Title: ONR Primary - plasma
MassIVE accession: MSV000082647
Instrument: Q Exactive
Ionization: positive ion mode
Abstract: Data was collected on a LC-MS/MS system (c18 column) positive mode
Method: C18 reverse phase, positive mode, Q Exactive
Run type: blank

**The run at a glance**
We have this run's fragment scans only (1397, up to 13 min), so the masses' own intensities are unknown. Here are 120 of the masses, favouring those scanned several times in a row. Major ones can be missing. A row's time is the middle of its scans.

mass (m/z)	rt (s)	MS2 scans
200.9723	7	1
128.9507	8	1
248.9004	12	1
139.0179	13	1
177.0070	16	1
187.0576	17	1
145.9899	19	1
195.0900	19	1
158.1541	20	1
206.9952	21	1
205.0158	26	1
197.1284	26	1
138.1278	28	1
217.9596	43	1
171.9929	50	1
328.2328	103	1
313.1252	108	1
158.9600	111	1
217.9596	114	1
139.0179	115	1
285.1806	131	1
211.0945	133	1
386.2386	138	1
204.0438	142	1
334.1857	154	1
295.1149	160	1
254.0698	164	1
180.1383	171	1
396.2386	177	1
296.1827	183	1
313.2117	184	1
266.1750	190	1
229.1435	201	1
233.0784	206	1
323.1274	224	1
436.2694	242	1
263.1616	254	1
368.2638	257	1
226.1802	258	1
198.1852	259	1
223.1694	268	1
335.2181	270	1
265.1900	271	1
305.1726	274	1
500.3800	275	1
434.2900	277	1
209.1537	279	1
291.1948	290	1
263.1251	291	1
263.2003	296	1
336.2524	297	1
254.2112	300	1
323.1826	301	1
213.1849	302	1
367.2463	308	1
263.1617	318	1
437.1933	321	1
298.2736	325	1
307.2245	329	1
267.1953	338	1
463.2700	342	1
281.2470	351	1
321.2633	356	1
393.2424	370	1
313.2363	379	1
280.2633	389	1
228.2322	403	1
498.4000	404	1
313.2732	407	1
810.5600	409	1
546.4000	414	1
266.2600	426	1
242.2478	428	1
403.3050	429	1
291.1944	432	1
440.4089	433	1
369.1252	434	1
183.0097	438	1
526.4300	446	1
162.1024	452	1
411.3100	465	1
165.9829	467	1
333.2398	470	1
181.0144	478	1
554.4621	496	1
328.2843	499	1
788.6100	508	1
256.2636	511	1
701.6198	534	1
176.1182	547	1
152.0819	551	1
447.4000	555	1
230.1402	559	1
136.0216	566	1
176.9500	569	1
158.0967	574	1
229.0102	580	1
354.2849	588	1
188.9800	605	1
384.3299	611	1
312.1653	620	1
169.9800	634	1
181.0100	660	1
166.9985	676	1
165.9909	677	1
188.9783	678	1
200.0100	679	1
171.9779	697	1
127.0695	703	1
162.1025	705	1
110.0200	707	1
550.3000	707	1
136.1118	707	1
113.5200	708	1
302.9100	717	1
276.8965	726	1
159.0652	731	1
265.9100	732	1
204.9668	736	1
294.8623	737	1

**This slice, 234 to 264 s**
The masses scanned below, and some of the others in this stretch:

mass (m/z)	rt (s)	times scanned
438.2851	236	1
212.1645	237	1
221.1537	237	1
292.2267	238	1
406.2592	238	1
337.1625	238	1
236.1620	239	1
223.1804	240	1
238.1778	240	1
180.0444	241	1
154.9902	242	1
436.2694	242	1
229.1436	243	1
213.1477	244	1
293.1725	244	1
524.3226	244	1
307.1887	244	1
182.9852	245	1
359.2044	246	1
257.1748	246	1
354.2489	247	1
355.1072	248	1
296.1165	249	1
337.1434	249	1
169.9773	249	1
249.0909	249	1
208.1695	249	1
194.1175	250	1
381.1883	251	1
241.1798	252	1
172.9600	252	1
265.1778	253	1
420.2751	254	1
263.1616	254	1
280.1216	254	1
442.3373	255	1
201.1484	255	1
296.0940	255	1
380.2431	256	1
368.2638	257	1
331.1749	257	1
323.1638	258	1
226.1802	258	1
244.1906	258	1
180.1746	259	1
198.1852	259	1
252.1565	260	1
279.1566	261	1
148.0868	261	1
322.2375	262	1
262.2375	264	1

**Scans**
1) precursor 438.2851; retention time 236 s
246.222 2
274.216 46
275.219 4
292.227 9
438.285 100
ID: Tentative composition C24H40NO6+.
Assigned peaks: 438.285 precursor; 292.227 C18H30NO2+; 274.216 C18H28NO+

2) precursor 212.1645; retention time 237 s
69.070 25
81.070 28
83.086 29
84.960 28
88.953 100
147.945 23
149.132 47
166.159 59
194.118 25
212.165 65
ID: Ion formula C12H22NO2+; adduct and structure open.
Assigned peaks: 212.165 precursor; 166.159 C11H20N+; 149.132 C11H17+; 83.086 C6H11+; 81.070 C6H9+; 69.070 C5H9+

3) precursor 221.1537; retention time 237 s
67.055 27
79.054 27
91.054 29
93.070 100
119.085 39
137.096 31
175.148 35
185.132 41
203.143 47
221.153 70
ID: Ion formula C14H21O2+; adduct and structure open.
Assigned peaks: 221.153 precursor; 203.143 C14H19O+; 185.132 C14H17+; 175.148 C13H19+; 137.096 C9H13O+; 119.085 C9H11+; 93.070 C7H9+; 91.054 C7H7+; 79.054 C6H7+; 67.055 C5H7+

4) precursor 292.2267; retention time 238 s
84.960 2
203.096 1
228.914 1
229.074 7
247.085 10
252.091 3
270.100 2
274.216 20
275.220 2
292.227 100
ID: Tentative composition C18H30NO2+. A better scan would help confirm this.

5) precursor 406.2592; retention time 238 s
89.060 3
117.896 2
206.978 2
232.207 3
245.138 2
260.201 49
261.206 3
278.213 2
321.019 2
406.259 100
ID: Tentative composition C23H36NO5+. A better scan would help confirm this.
Assigned peaks: 406.259 precursor; 260.201 C17H26NO+; 245.138 C12H21O5+; 232.207 C16H26N+

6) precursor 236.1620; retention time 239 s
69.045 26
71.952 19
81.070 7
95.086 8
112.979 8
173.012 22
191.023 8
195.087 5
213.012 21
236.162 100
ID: Low-mass fragments fit 95.086 C7H11+, 81.070 C6H9+. Formula: undetermined. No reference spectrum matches.

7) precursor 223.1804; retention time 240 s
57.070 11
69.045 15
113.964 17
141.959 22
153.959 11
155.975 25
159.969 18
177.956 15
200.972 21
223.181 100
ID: Tentative composition C13H23N2O+. Much of the strong signal is not assigned to this ion.

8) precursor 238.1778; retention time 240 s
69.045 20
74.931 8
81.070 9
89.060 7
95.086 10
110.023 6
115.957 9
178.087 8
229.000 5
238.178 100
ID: Ion formula C12H25NNaO2+; adduct and structure open. This ion alone may not settle the call.

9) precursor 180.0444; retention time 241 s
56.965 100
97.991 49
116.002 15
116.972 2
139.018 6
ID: Probably not a sample metabolite as such: calcium adduct ion, CaC6H10N3O+.

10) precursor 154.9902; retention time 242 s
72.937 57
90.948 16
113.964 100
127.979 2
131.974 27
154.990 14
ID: Likely inorganic or metal-containing ion.

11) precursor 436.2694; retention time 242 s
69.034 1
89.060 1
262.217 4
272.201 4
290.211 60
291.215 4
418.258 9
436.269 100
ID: Ion C24H38NO6+, likely [M+H]+ of C24H37NO6; structure open.
Assigned peaks: 436.269 precursor; 418.258 C24H36NO5+; 290.211 C18H28NO2+; 272.201 C18H26NO+; 262.217 C17H28NO+

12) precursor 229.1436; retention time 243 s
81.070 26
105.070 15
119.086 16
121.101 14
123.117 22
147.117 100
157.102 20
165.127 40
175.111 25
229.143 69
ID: C12H20O4, [M+H]+: FA 12:2;O2 or an isomer (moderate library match).
Assigned peaks: 229.143 precursor; 175.111 C12H15O+; 165.127 C11H17O+; 157.102 C12H13+; 147.117 C11H15+; 123.117 C9H15+; 121.101 C9H13+; 119.086 C9H11+; 105.070 C8H9+; 81.070 C6H9+

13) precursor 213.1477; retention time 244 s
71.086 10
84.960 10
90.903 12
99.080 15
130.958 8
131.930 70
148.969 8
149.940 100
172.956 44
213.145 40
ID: Likely inorganic or metal-containing ion. A better scan would help confirm this.

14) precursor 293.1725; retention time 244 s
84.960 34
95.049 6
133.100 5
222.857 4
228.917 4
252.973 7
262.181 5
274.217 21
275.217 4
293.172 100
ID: Tentative composition C15H26NaO4+. A better scan would help confirm this.

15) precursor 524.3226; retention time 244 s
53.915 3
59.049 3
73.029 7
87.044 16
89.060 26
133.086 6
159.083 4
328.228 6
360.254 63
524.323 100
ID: Tentative composition C28H46NO8+.
Assigned peaks: 524.323 precursor; 360.254 C22H34NO3+; 328.228 C21H30NO2+; 87.044 C4H7O2+; 73.029 C3H5O2+; 59.049 C3H7O+

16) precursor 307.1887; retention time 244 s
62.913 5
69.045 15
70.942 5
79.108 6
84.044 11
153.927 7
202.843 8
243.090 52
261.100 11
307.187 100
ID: Low-mass fragments fit 84.044 C4H6NO+, 69.045 C3H5N2+. Commonly read as 84.044 (glutamate or glutamine fragment), though other structures fit. Formula: undetermined. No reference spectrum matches.

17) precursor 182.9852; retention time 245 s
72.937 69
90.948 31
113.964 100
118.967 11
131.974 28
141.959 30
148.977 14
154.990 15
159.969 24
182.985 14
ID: Likely inorganic or metal-containing ion.

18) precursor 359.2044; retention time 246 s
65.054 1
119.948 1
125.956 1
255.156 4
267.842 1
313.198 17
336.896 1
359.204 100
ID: Candidate ion formulas, none certain: C16H32NaO7+, score 0.21; C22H31O2S+, score 0.12. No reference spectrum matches.

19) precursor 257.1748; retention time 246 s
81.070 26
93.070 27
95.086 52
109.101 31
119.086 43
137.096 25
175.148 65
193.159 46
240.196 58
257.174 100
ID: Tentatively the lipid FA 14:2;O2 (C14H24O4, [M+H]+).
Assigned peaks: 257.174 precursor; 193.159 C13H21O+; 175.148 C13H19+; 137.096 C9H13O+; 119.086 C9H11+; 109.101 C8H13+; 95.086 C7H11+; 93.070 C7H9+; 81.070 C6H9+

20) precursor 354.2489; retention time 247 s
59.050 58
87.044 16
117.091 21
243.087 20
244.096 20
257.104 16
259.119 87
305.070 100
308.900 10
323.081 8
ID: Tentative composition C16H36NO7+. The call may need more than this one scan. Much of the strong signal is not assigned to this ion.

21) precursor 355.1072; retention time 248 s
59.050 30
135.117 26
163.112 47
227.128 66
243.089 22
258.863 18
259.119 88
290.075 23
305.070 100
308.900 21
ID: Ion C14H19N4O5S+, likely [M+H]+ of C14H18N4O5S; structure open. A better scan would help confirm this.
Assigned peaks: 305.070 C13H13N4O3S+; 259.119 C13H15N4O2+; 227.128 C12H19O4+; 163.112 C11H15O+; 135.117 C10H15+; 59.050 C3H7O+

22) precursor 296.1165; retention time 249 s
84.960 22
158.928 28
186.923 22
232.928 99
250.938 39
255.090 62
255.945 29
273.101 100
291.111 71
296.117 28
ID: Formula: undetermined. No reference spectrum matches.

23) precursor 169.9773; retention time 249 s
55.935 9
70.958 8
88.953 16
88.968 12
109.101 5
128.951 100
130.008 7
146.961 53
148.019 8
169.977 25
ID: Likely inorganic or metal-containing ion.

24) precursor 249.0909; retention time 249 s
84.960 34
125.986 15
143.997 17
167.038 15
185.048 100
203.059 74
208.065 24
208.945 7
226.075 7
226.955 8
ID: Probably not a sample metabolite as such: calcium adduct ion, CaC11H17N2O2+.

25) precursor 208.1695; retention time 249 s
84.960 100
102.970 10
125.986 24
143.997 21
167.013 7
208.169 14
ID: Tentative composition C13H22NO+. A better scan would help confirm this. Much of the strong signal is not assigned to this ion.

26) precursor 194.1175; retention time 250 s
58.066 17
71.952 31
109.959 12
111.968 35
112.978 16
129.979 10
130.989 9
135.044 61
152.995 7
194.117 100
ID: Ion C11H16NO2+, likely [M]+ of C11H16NO2; structure open.

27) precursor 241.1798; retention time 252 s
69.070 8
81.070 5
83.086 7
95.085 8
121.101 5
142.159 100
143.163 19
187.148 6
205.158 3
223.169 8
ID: Tentative composition C14H25O3+. Much of the strong signal is not assigned to this ion.

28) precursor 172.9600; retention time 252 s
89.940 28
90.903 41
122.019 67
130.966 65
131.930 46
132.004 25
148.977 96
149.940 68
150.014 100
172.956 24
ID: Likely inorganic or metal-containing ion.

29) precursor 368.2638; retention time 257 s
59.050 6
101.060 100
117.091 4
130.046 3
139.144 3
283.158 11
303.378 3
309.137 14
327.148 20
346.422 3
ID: Ion C17H38NO7+, likely [M+NH4]+ of C17H34O7; structure open.
Ranked candidates for C17H34O7 [M+NH4]+: CC(=O)OCC(C)OCC(C)OCC(C)OCC(C)OCC(C)O (in silico) (7%); CC(=O)OC(C)COC(C)COC(C)COC(C)COC(C)CO (in silico) (5%); something else (88%)
Assigned peaks: 101.060 C5H9O2+; 59.050 C3H7O+

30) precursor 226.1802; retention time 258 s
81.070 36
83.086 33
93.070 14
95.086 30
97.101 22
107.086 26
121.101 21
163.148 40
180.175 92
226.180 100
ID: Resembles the [M+H-H2O]+ spectrum of FA 13:1;O2 (m/z 227.1642); the precursor differs by +HN -O. That gives C13H24NO2+. Probably O replaced by NH (such as acid to amide); the site is not known. The link is tentative.
Assigned peaks: 226.180 precursor; 180.175 C12H22N+; 163.148 C12H19+; 121.101 C9H13+; 107.086 C8H11+; 97.101 C7H13+; 95.086 C7H11+; 93.070 C7H9+; 83.086 C6H11+; 81.070 C6H9+

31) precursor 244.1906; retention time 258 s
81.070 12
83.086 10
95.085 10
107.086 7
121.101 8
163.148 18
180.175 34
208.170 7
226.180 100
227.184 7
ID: Ion C13H26NO3+, likely [M+H]+ of C13H25NO3; structure open. Likely class: Fatty Acyls.
Ranked candidates for C13H25NO3 [M+H]+: 13-amino-13-oxotridecanoic acid, NC(=O)CCCCCCCCCCCC(=O)O (in silico) (21%); something else (79%)
Assigned peaks: 226.180 C13H24NO2+; 208.170 C13H22NO+; 180.175 C12H22N+; 163.148 C12H19+; 121.101 C9H13+; 107.086 C8H11+; 95.085 C7H11+; 83.086 C6H11+; 81.070 C6H9+

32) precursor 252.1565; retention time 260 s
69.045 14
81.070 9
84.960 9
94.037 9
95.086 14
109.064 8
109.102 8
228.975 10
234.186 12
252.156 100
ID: Ion formula C12H23NNaO3+; adduct and structure open. This ion alone may not settle the call.

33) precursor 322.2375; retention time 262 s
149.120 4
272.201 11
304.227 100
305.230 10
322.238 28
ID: Ion C19H32NO3+, likely [M+H]+ of C19H31NO3; structure open.
Assigned peaks: 322.238 precursor; 304.227 C19H30NO2+; 272.201 C18H26NO+

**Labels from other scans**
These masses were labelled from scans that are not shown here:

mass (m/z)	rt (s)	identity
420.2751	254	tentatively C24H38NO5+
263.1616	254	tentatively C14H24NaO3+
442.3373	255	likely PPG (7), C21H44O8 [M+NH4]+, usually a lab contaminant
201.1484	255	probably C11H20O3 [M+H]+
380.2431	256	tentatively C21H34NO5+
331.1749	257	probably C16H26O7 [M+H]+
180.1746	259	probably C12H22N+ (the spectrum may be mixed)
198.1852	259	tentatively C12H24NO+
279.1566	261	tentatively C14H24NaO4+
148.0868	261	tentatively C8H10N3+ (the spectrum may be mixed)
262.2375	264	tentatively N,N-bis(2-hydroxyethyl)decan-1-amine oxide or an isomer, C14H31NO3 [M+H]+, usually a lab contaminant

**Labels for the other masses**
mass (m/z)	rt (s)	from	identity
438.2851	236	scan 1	tentatively C24H40NO6+
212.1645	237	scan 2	C12H22NO2+
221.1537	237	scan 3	C14H21O2+
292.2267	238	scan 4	tentatively C18H30NO2+
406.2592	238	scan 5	tentatively C23H36NO5+
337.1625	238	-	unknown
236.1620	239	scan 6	unknown
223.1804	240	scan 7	tentatively C13H23N2O+ (the spectrum may be mixed)
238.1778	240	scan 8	probably C12H25NNaO2+
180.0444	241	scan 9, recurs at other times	probably a calcium adduct ion (perhaps background, or a peak's tail)
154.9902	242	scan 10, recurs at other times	probably an inorganic or metal-containing ion (perhaps background, or a peak's tail)
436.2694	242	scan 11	probably C24H37NO6 [M+H]+
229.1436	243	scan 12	tentatively FA 12:2;O2 or an isomer, C12H20O4 [M+H]+
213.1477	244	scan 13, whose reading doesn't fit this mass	unknown
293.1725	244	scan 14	tentatively C15H26NaO4+
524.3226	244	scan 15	tentatively C28H46NO8+
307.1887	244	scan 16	unknown
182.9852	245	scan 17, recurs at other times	probably an inorganic or metal-containing ion (perhaps background, or a peak's tail)
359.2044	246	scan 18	unknown
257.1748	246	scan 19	tentatively FA 14:2;O2, C14H24O4 [M+H]+
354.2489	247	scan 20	tentatively C16H36NO7+ (the spectrum may be mixed)
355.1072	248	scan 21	probably C14H18N4O5S [M+H]+
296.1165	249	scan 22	unknown
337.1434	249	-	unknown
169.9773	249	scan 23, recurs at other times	probably an inorganic or metal-containing ion (perhaps background, or a peak's tail)
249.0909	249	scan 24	probably a calcium adduct ion
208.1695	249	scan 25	tentatively C13H22NO+ (the spectrum may be mixed)
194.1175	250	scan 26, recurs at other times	probably C11H16NO2 [M]+ (perhaps background, or a peak's tail)
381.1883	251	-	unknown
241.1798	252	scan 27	tentatively C14H25O3+ (the spectrum may be mixed)
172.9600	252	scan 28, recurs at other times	probably an inorganic or metal-containing ion (perhaps background, or a peak's tail)
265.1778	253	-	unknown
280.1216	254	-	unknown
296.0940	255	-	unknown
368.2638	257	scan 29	probably C17H34O7 [M+NH4]+
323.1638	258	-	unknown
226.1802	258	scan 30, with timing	probably [M+H-H2O]+ of the molecule that gives 244.1906 (C13H25NO3)
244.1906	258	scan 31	probably C13H25NO3 [M+H]+
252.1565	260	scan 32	probably C12H23NNaO3+
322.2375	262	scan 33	probably C19H31NO3 [M+H]+

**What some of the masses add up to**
- At 258 s, 2 masses probably come from one molecule, C13H25NO3: 244.1906 [M+H]+ and 226.1802 [M+H-H2O]+.